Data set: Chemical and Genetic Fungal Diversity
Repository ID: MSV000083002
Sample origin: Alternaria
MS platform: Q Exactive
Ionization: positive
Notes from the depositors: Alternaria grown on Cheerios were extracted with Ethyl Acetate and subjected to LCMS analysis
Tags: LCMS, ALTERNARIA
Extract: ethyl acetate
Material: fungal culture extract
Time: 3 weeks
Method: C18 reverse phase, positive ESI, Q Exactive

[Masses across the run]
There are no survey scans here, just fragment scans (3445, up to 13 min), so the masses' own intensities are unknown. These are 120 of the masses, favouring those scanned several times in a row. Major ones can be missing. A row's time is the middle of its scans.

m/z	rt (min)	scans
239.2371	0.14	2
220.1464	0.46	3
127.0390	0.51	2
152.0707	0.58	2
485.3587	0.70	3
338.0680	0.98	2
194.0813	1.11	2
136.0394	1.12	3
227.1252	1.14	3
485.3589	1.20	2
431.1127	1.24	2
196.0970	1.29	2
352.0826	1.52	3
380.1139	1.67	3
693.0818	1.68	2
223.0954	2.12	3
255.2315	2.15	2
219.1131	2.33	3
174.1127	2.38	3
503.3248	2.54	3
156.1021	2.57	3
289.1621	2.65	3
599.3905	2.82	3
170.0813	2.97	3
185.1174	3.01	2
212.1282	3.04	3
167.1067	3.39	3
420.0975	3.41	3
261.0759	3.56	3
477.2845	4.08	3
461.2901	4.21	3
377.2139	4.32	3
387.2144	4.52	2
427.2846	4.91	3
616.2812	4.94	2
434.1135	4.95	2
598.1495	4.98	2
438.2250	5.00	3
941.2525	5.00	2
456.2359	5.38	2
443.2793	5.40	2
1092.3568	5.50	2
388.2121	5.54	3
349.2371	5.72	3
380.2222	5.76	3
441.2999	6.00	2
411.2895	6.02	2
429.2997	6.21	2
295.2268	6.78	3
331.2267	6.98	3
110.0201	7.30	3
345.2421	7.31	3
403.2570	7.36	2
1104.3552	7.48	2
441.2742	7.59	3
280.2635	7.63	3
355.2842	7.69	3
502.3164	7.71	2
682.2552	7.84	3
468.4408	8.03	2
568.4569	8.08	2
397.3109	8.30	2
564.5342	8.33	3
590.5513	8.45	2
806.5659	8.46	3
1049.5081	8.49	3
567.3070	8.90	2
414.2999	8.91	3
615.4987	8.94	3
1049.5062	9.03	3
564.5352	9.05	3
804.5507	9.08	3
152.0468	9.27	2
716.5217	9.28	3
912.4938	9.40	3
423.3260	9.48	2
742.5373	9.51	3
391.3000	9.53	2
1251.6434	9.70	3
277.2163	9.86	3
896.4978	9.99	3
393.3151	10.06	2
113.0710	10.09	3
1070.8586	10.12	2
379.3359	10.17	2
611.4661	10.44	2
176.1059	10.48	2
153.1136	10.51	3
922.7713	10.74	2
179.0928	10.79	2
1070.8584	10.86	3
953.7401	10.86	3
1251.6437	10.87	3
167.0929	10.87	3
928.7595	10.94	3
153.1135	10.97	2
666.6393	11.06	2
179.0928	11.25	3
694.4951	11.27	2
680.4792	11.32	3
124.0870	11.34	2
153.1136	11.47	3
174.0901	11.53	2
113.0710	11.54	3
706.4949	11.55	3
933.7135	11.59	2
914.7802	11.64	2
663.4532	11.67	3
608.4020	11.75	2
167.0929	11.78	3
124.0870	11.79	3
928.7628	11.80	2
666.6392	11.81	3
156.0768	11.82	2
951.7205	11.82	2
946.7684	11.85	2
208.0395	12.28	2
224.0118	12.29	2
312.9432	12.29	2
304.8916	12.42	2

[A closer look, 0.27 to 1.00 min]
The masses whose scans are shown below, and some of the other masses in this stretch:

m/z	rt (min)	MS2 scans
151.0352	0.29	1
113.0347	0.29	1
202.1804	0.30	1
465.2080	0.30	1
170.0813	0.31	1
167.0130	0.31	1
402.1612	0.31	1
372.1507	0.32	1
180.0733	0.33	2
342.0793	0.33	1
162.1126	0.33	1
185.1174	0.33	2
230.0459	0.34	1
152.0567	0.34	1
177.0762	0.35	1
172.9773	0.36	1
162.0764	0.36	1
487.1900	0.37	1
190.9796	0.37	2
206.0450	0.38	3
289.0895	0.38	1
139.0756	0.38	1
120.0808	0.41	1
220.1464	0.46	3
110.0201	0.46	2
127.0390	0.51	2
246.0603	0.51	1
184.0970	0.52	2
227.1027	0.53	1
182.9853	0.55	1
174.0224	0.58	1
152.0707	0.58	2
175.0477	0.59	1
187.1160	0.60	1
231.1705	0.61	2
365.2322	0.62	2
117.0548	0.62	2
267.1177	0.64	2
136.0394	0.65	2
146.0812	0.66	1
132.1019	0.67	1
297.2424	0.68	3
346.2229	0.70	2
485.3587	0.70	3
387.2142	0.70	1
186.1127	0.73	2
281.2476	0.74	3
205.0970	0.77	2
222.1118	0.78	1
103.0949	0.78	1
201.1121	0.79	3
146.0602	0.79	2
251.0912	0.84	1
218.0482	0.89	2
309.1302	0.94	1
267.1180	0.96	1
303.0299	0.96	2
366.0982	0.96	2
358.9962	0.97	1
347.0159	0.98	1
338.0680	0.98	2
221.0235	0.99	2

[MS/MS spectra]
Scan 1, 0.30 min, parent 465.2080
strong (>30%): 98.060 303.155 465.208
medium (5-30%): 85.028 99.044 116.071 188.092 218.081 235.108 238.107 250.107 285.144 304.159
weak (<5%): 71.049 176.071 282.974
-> Tentatively COC1=C(NC(CCC(N)=O)COC2OC(CO)C(O)C(O)C2O)CC(O)(CO)CC1=O or a related isomer (C19H32N2O11, [M+H]+). (p = 0.52).
Chance of each structure for C19H32N2O11 [M+H]+:
  COC1=C(NC(CCC(N)=O)COC2OC(CO)C(O)C(O)C2O)CC(O)(CO)CC1=O: 0.26
  COC1=C(NC(CCC(N)=O)COC2C(CO)OC(O)C(O)C2O)CC(O)(CO)CC1=O: 0.13
  none of these: 0.61
Peak assignments:
  85.028 C4H5O2+
  98.060 C5H8NO+
  99.044 C5H7O2+
  116.071 C5H10NO2+
  176.071 C10H10NO2+
  188.092 C8H14NO4+
  218.081 C12H12NO3+
  235.108 C12H15N2O3+
  238.107 C12H16NO4+
  250.107 C13H16NO4+
  285.144 C13H21N2O5+ (C6H12O6 lost)
  303.155 C13H23N2O6+ (C6H10O5 lost)
  465.208 C19H33N2O11+ precursor

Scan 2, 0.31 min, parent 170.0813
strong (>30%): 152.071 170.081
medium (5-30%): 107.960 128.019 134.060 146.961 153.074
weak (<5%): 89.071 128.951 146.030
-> Ion C8H12NO3+, likely [M+H]+ of C8H11NO3; structure open. (p = 0.94).
Chance of each structure for C8H11NO3 [M+H]+:
  Norepinephrine, NCC(O)c1ccc(O)c(O)c1: 0.17
  pyridoxine, Cc1ncc(CO)c(CO)c1O: 0.09
  none of these: 0.74
Peak assignments:
  134.060 C8H8NO+ (2 H2O lost)
  152.071 C8H10NO2+ (H2O lost)
  170.081 C8H12NO3+ precursor

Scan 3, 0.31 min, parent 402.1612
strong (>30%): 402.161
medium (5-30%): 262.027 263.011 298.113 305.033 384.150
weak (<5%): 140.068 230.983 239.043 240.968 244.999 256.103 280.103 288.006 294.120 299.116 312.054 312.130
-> Reads as metal adduct ion. (p = 0.59)

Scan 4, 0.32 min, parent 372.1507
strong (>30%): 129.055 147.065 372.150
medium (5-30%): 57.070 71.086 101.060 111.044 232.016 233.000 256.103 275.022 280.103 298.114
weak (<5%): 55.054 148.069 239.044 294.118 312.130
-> Tentative formulas, best first: C13H26NO11+, score 0.75. Assuming C13H26NO11+: fragment formulas: 298.114 C10H20NO9+, 294.118 C11H20NO8+, 280.103 C10H18NO8+, 256.103 C8H18NO8+, 147.065 C6H11O4+, 129.055 C6H9O3+, 111.044 C6H7O2+, 101.060 C5H9O2+, 71.086 C5H11+, 57.070 C4H9+, 55.054 C4H7+. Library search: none.

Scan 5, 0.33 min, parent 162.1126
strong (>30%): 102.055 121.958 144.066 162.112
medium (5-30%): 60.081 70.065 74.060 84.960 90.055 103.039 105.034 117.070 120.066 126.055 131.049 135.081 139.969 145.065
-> The ion is C7H16NO3+.

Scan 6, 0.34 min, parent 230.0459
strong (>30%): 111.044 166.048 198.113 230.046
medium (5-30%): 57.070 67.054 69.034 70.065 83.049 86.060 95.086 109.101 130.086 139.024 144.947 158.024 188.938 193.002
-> Ion C7H13NNaO4S+, likely [M+Na]+ of C7H13NO4S; structure open. (p = 0.91). Class: Carboxylic acids and derivatives.
Chance of each structure for C7H13NO4S [M+Na]+:
  N-Acetylmethionine sulfoxide, CC(=O)NC(CCS(C)=O)C(=O)O: 0.10
  none of these: 0.90
Peak assignments:
  57.070 C4H9+ (C3H4NNaO4S lost)
  67.054 C5H7+ (C2H6NNaO4S lost)
  69.034 C4H5O+ (C3H8NNaO3S lost)
  70.065 C4H8N+ (C3H5NaO4S lost)
  83.049 C5H7O+ (C2H6NNaO3S lost)
  86.060 C4H8NO+ (C3H5NaO3S lost)
  95.086 C7H11+ (H2NNaO4S lost)
  111.044 C6H7O2+
  130.086 C6H12NO2+ (CHNaO2S lost)
  158.024 C4H9NNaO2S+ (C3H4O2 lost)
  166.048 C6H9NNaO3+ (CH4OS lost)
  230.046 C7H13NNaO4S+ precursor

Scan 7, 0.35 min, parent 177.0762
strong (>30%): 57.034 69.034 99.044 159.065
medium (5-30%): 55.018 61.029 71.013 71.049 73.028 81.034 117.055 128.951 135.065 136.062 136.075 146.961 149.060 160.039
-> Ion C7H13O5+, likely [M+H]+ of C7H12O5; structure open. (p = 0.96).
Peak assignments:
  55.018 C3H3O+ (C4H10O4 lost)
  57.034 C3H5O+ (C4H8O4 lost)
  61.029 C2H5O2+ (C5H8O3 lost)
  69.034 C4H5O+ (C3H8O4 lost)
  71.013 C3H3O2+ (C4H10O3 lost)
  71.049 C4H7O+ (C3H6O4 lost)
  73.028 C3H5O2+ (C4H8O3 lost)
  81.034 C5H5O+
  99.044 C5H7O2+ (C2H6O3 lost)
  117.055 C5H9O3+ (C2H4O2 lost)
  135.065 C5H11O4+ (C2H2O lost)
  159.065 C7H11O4+ (H2O lost)

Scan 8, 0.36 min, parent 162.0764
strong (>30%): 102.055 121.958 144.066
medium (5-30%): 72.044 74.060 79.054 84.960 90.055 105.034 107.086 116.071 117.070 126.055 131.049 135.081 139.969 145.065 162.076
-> Ion C6H12NO4+, likely [M+H]+ of C6H11NO4; structure open. (p = 0.88).
Peak assignments:
  72.044 C3H6NO+ (C3H6O3 lost)
  74.060 C3H8NO+ (C3H4O3 lost)
  90.055 C3H8NO2+ (C3H4O2 lost)
  102.055 C4H8NO2+ (C2H4O2 lost)
  116.071 C5H10NO2+ (CH2O2 lost)
  126.055 C6H8NO2+ (2 H2O lost)
  144.066 C6H10NO3+ (H2O lost)
  162.076 C6H12NO4+ precursor

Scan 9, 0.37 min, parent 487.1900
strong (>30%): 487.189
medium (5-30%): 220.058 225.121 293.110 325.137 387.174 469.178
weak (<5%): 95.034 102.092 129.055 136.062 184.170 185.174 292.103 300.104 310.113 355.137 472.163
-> Elutes with scan 1, and together they fit one molecule, C19H32N2O11, as [M+H]+ there and [M+Na]+ here. The ion is then C19H32N2NaO11+.
Peak assignments:
  95.034 C2H7O4+
  102.092 C5H12NO+
  129.055 C6H9O3+
  184.170 C11H22NO+
  220.058 C9H11NNaO4+
  225.121 C9H18N2NaO3+
  292.103 C11H18NO8+ (C8H14NNaO3 lost)
  293.110 C12H18N2NaO5+ (C7H14O6 lost)
  310.113 C11H20NO9+ (C8H12NNaO2 lost)
  325.137 C13H22N2NaO6+ (C6H10O5 lost)
  355.137 C15H24NaO8+ (C4H8N2O3 lost)
  387.174 C15H28N2NaO8+ (C4H4O3 lost)
  469.178 C19H30N2NaO10+ (H2O lost)
  487.189 C19H32N2NaO11+ precursor

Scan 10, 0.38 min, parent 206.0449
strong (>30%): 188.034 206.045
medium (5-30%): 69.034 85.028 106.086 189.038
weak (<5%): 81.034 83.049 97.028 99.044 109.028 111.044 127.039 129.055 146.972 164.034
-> Ion C10H8NO4+, likely [M+H]+ of C10H7NO4; structure open. (p = 0.84).
Peak assignments:
  69.034 C4H5O+ (C6H3NO3 lost)
  81.034 C5H5O+ (C5H3NO3 lost)
  85.028 C4H5O2+ (C6H3NO2 lost)
  164.034 C8H6NO3+ (C2H2O lost)
  188.034 C10H6NO3+ (H2O lost)
  206.045 C10H8NO4+ precursor

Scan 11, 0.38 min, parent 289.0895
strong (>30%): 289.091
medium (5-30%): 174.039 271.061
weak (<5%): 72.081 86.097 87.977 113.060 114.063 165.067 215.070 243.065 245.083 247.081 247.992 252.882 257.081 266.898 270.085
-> By mass alone: 113.060 C6H9O2+, 86.097 C5H12N+, 72.081 C4H10N+. Commonly read as 86.097 (leucine or isoleucine immonium), though other structures fit. Formula: undetermined. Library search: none.

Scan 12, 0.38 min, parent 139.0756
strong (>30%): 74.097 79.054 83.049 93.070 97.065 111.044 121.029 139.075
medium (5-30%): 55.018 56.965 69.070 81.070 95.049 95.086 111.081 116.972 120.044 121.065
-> The ion is C8H11O2+. (p = 0.99).
Peak assignments:
  55.018 C3H3O+ (C5H8O lost)
  69.070 C5H9+ (C3H2O2 lost)
  79.054 C6H7+ (C2H4O2 lost)
  81.070 C6H9+ (C2H2O2 lost)
  83.049 C5H7O+ (C3H4O lost)
  93.070 C7H9+ (CH2O2 lost)
  95.049 C6H7O+ (C2H4O lost)
  95.086 C7H11+ (CO2 lost)
  97.065 C6H9O+ (C2H2O lost)
  111.044 C6H7O2+ (C2H4 lost)
  111.081 C7H11O+ (CO lost)
  121.065 C8H9O+ (H2O lost)
  139.075 C8H11O2+ precursor

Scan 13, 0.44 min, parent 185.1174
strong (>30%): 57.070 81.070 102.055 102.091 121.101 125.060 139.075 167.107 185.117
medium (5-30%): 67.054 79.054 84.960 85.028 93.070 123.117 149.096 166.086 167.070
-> Ion C10H17O3+, likely [M+H]+ of C10H16O3; structure open. (p = 0.96).
Peak assignments:
  57.070 C4H9+ (C6H8O3 lost)
  67.054 C5H7+ (C5H10O3 lost)
  79.054 C6H7+ (C4H10O3 lost)
  81.070 C6H9+ (C4H8O3 lost)
  85.028 C4H5O2+ (C6H12O lost)
  93.070 C7H9+ (C3H8O3 lost)
  121.101 C9H13+ (CH2O2 + H2O lost)
  123.117 C9H15+ (CH2O3 lost)
  125.060 C7H9O2+ (C3H8O lost)
  139.075 C8H11O2+ (C2H6O lost)
  149.096 C10H13O+ (2 H2O lost)
  167.107 C10H15O2+ (H2O lost)
  185.117 C10H17O3+ precursor

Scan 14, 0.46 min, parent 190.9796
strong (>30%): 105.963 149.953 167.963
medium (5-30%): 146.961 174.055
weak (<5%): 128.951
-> Reads as inorganic or metal-containing ion. (p = 0.80)

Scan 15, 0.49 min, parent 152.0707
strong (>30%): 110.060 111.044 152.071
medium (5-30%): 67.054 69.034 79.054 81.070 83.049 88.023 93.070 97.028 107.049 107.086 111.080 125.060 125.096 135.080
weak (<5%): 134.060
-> The ion is C8H10NO2+. (p = 1.00).
Peak assignments:
  67.054 C5H7+ (C3H3NO2 lost)
  69.034 C4H5O+ (C4H5NO lost)
  79.054 C6H7+ (C2H3NO2 lost)
  81.070 C6H9+ (C2HNO2 lost)
  83.049 C5H7O+ (C3H3NO lost)
  93.070 C7H9+ (CHNO2 lost)
  97.028 C5H5O2+ (C3H5N lost)
  107.049 C7H7O+ (CH3NO lost)
  110.060 C6H8NO+ (C2H2O lost)
  111.044 C6H7O2+ (C2H3N lost)
  125.060 C7H9O2+ (HCN lost)
  134.060 C8H8NO+ (H2O lost)
  152.071 C8H10NO2+ precursor

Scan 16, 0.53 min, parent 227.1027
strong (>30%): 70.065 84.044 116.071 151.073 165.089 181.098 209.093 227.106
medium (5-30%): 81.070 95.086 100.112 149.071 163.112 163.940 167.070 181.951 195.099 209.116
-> Ion C10H15N2O4+, likely [M+H]+ of C10H14N2O4; structure open. (p = 0.89). Class: Carboxylic acids and derivatives.
Chance of each structure for C10H14N2O4 [M+H]+:
  PyroGlu-Pro, O=C1CCC(C(=O)N2CCCC2C(=O)O)N1: 0.10
  Cyclo(Pro-Glu), O=C(O)CCC1NC(=O)C2CCCN2C1=O: 0.04
  none of these: 0.86
Peak assignments:
  70.065 C4H8N+ (C6H7NO4 lost)
  81.070 C6H9+ (C4H6N2O4 lost)
  84.044 C4H6NO+ (C6H9NO3 lost)
  95.086 C7H11+ (C3H4N2O4 lost)
  116.071 C5H10NO2+ (C5H5NO2 lost)
  149.071 C8H9N2O+ (C2H6O3 lost)
  167.070 C9H11O3+ (CH4N2O lost)
  181.098 C9H13N2O2+ (CH2O2 lost)
  209.093 C10H13N2O3+ (H2O lost)

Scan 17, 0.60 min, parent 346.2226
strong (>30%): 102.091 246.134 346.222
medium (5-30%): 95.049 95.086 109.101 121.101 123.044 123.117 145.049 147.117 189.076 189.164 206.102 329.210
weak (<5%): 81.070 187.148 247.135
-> Ion C17H32NO6+, likely [M+H]+ of C17H31NO6; structure open. (p = 0.97).
Chance of each structure for C17H31NO6 [M+H]+:
  CC1(C)CC(O)CC(C)(C)N1CCOC(=O)CCC(=O)OCCO (in silico): 0.16
  COC(=O)CC(OCCN1C(C)(C)CC(O)CC1(C)C)C(=O)OC: 0.03
  none of these: 0.81
Peak assignments:
  81.070 C6H9+
  95.049 C6H7O+
  95.086 C7H11+
  102.091 C5H12NO+
  109.101 C8H13+
  121.101 C9H13+
  123.044 C7H7O2+
  123.117 C9H15+
  145.049 C6H9O4+
  147.117 C11H15+
  187.148 C14H19+
  189.076 C8H13O5+ (C9H19NO lost)
  189.164 C14H21+
  206.102 C8H16NO5+ (C9H16O lost)
  246.134 C11H20NO5+ (C6H12O lost)
  346.222 C17H32NO6+ precursor

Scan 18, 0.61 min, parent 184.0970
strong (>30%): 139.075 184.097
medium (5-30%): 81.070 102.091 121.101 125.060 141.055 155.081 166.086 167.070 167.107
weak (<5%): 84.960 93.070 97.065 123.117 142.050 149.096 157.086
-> The ion is C9H14NO3+. (p = 0.99).
Peak assignments:
  81.070 C6H9+ (C3H5NO3 lost)
  93.070 C7H9+ (C2H5NO3 lost)
  97.065 C6H9O+ (C3H5NO2 lost)
  102.091 C5H12NO+ (C4H2O2 lost)
  125.060 C7H9O2+ (C2H5NO lost)
  139.075 C8H11O2+ (CH3NO lost)
  141.055 C7H9O3+ (C2H5N lost)
  142.050 C6H8NO3+ (C3H6 lost)
  157.086 C8H13O3+ (HCN lost)
  166.086 C9H12NO2+ (H2O lost)
  167.070 C9H11O3+ (NH3 lost)
  184.097 C9H14NO3+ precursor

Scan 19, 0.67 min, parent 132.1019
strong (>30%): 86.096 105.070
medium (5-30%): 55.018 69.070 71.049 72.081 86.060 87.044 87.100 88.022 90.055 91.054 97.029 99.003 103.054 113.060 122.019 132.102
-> Ion C6H14NO2+, likely [M+H]+ of C6H13NO2; structure open. (p = 0.96).
Chance of each structure for C6H13NO2 [M+H]+:
  Leucine, CC(C)CC(N)C(=O)O: 0.15
  Isoleucine, CCC(C)C(N)C(=O)O: 0.04
  Norleucine, CCCCC(N)C(=O)O: 0.04
  none of these: 0.77
Peak assignments:
  55.018 C3H3O+
  69.070 C5H9+ (CH5NO2 lost)
  71.049 C4H7O+ (C2H7NO lost)
  72.081 C4H10N+ (C2H4O2 lost)
  86.060 C4H8NO+ (C2H6O lost)
  86.096 C5H12N+ (CH2O2 lost)
  87.044 C4H7O2+ (C2H7N lost)
  90.055 C3H8NO2+ (C3H6 lost)
  132.102 C6H14NO2+ precursor

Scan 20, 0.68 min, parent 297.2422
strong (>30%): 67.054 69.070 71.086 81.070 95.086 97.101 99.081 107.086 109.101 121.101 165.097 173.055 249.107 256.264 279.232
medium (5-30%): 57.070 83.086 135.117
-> The ion is C18H33O3+. (p = 1.00).
Peak assignments:
  57.070 C4H9+
  67.054 C5H7+
  69.070 C5H9+
  71.086 C5H11+
  81.070 C6H9+
  83.086 C6H11+
  95.086 C7H11+
  97.101 C7H13+
  99.081 C6H11O+ (C12H22O2 lost)
  107.086 C8H11+ (C10H22O3 lost)
  109.101 C8H13+ (C10H20O3 lost)
  121.101 C9H13+ (C9H20O3 lost)
  135.117 C10H15+ (C8H18O3 lost)
  279.232 C18H31O2+ (H2O lost)

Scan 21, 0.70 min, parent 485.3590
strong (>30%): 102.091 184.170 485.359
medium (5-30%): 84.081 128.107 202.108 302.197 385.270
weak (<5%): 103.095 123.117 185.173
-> Ion C26H49N2O6+, likely [M+H]+ of C26H48N2O6; structure open. (p = 0.98). Class: Piperidines.
Chance of each structure for C26H48N2O6 [M+H]+:
  CC1(C)CC(OC(=O)CCC(=O)OC2CC(C)(C)N(CCO)C(C)(C)C2)CC(C)(C)N1CCO: 0.49
  CCON1C(C)(C)CC(OC(=O)CCC(=O)OC2CC(C)(C)N(OCC)C(C)(C)C2)CC1(C)C: 0.05
  none of these: 0.46
Peak assignments:
  84.081 C5H10N+
  102.091 C5H12NO+
  123.117 C9H15+
  128.107 C7H14NO+
  184.170 C11H22NO+
  202.108 C9H16NO4+
  302.197 C15H28NO5+ (C11H21NO lost)
  385.270 C20H37N2O5+ (C6H12O lost)
  485.359 C26H49N2O6+ precursor

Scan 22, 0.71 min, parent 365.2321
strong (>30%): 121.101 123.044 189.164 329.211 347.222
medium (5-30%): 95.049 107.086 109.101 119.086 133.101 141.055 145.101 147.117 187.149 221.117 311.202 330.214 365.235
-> The ion is C21H33O5+. (p = 1.00).
Peak assignments:
  95.049 C6H7O+
  107.086 C8H11+
  109.101 C8H13+
  119.086 C9H11+
  121.101 C9H13+
  123.044 C7H7O2+
  133.101 C10H13+
  141.055 C7H9O3+
  145.101 C11H13+
  147.117 C11H15+
  187.149 C14H19+ (C7H14O5 lost)
  189.164 C14H21+ (C7H12O5 lost)
  221.117 C13H17O3+ (C8H16O2 lost)
  329.211 C21H29O3+ (2 H2O lost)
  347.222 C21H31O4+ (H2O lost)
  365.235 C21H33O5+ precursor

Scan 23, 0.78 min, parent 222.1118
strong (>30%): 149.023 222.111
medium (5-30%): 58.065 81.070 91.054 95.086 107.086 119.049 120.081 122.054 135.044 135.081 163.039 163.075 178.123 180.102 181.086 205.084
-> The ion is C12H16NO3+. (p = 0.99).
Peak assignments:
  58.065 C3H8N+ (C9H8O3 lost)
  81.070 C6H9+ (C6H7NO3 lost)
  91.054 C7H7+ (C5H9NO3 lost)
  95.086 C7H11+ (C5H5NO3 lost)
  107.086 C8H11+ (C4H5NO3 lost)
  119.049 C8H7O+ (C4H9NO2 lost)
  120.081 C8H10N+ (C4H6O3 lost)
  135.044 C8H7O2+ (C4H9NO lost)
  135.081 C9H11O+ (C3H5NO2 lost)
  149.023 C8H5O3+ (C4H11N lost)
  163.039 C9H7O3+ (C3H9N lost)
  163.075 C10H11O2+ (C2H5NO lost)
  178.123 C11H16NO+ (CO2 lost)
  180.102 C10H14NO2+ (C2H2O lost)
  181.086 C10H13O3+ (C2H3N lost)
  222.111 C12H16NO3+ precursor

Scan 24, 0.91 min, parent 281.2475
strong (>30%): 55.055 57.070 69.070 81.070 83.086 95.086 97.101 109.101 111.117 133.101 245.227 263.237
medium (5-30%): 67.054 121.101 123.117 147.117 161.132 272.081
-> The ion is C18H33O2+. (p = 1.00).
Peak assignments:
  55.055 C4H7+
  57.070 C4H9+
  67.054 C5H7+
  69.070 C5H9+
  81.070 C6H9+
  83.086 C6H11+ (C12H22O2 lost)
  95.086 C7H11+ (C11H22O2 lost)
  97.101 C7H13+ (C11H20O2 lost)
  109.101 C8H13+ (C10H20O2 lost)
  111.117 C8H15+ (C10H18O2 lost)
  121.101 C9H13+ (C9H20O2 lost)
  123.117 C9H15+ (C9H18O2 lost)
  133.101 C10H13+
  147.117 C11H15+
  245.227 C18H29+ (2 H2O lost)
  263.237 C18H31O+ (H2O lost)

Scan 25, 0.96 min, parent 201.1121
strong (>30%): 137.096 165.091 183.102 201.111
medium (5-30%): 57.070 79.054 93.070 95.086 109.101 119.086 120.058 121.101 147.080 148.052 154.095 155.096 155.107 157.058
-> The ion is C10H17O4+. (p = 1.00).
Peak assignments:
  57.070 C4H9+ (C6H8O4 lost)
  79.054 C6H7+ (C4H10O4 lost)
  93.070 C7H9+ (C3H8O4 lost)
  95.086 C7H11+ (C3H6O4 lost)
  109.101 C8H13+ (C2H4O4 lost)
  119.086 C9H11+
  120.058 C8H8O+•
  121.101 C9H13+ (CH4O4 lost)
  137.096 C9H13O+ (CH2O2 + H2O lost)
  147.080 C10H11O+ (3 H2O lost)
  155.107 C9H15O2+ (CH2O2 lost)
  165.091 C10H13O2+ (2 H2O lost)
  183.102 C10H15O3+ (H2O lost)
  201.111 C10H17O4+ precursor

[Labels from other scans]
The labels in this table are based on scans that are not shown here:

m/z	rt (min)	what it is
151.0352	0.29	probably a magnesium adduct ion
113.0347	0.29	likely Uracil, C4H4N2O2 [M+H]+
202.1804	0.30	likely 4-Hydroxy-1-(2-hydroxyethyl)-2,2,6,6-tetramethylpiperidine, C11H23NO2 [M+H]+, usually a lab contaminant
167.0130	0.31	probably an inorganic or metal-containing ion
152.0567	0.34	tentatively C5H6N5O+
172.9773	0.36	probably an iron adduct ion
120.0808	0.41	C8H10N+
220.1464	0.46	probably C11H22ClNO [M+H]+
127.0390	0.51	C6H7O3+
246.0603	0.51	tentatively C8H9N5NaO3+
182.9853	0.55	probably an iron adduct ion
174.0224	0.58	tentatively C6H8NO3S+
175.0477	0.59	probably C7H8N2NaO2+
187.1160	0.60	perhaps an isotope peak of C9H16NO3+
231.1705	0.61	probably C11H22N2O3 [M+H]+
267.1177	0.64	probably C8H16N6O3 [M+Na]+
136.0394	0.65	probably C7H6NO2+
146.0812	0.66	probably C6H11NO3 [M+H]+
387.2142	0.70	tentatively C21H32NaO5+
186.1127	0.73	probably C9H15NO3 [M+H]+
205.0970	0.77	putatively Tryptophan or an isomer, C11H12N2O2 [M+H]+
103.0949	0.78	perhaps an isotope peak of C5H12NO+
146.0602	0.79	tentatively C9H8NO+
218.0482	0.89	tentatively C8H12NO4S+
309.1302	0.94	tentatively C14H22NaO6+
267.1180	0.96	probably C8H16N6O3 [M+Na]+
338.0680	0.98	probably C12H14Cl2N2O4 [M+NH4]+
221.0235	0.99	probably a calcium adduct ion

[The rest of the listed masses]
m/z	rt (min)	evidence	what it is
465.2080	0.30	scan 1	tentatively COC1=C(NC(CCC(N)=O)COC2OC(CO)C(O)C(O)C2O)CC(O)(CO)CC1=O or an isomer, C19H32N2O11 [M+H]+
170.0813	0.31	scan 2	probably C8H11NO3 [M+H]+
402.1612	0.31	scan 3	probably a metal adduct ion
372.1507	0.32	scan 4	unassigned
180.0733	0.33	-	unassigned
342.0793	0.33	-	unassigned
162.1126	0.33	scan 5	probably C7H16NO3+
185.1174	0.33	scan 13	probably C10H16O3 [M+H]+
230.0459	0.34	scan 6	probably C7H13NO4S [M+Na]+
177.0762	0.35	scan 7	probably C7H12O5 [M+H]+
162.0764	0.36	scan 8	probably C6H11NO4 [M+H]+
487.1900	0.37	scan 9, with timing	probably [M+Na]+ of the molecule that gives 465.2080 (C19H32N2O11)
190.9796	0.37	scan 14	probably an inorganic or metal-containing ion
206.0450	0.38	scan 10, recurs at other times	probably C10H7NO4 [M+H]+ (perhaps background, or a peak's tail)
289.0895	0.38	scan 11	unassigned
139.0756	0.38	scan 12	C8H11O2+
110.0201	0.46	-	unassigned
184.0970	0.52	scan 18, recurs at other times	C9H14NO3+ (perhaps background, or a peak's tail)
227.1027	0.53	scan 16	probably C10H14N2O4 [M+H]+
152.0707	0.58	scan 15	C8H10NO2+
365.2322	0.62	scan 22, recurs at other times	C21H33O5+ (perhaps background, or a peak's tail)
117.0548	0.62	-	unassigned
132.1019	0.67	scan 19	probably C6H13NO2 [M+H]+
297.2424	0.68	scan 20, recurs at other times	C18H33O3+ (perhaps background, or a peak's tail)
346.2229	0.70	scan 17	probably C17H31NO6 [M+H]+
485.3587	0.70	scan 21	probably C26H48N2O6 [M+H]+
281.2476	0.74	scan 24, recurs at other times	C18H33O2+ (perhaps background, or a peak's tail)
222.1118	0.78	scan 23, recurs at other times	C12H16NO3+ (perhaps background, or a peak's tail)
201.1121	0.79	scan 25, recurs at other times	C10H17O4+ (perhaps background, or a peak's tail)
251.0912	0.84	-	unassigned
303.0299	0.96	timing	probably [M+H-H2O]+ of the molecule that gives 338.0680 (C12H14Cl2N2O4)
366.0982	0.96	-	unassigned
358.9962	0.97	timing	probably [M+K]+ of the molecule that gives 338.0680 (C12H14Cl2N2O4)
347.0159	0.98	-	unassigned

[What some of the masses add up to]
- At 0.30 min, 2 masses probably come from one molecule, tentatively COC1=C(NC(CCC(N)=O)COC2OC(CO)C(O)C(O)C2O)CC(O)(CO)CC1=O or an isomer (C19H32N2O11): 465.2080 [M+H]+ and 487.1900 [M+Na]+.
- At 0.98 min, 3 masses probably come from one molecule, C12H14Cl2N2O4: 338.0680 [M+NH4]+, 358.9962 [M+K]+ and 303.0299 [M+H-H2O]+.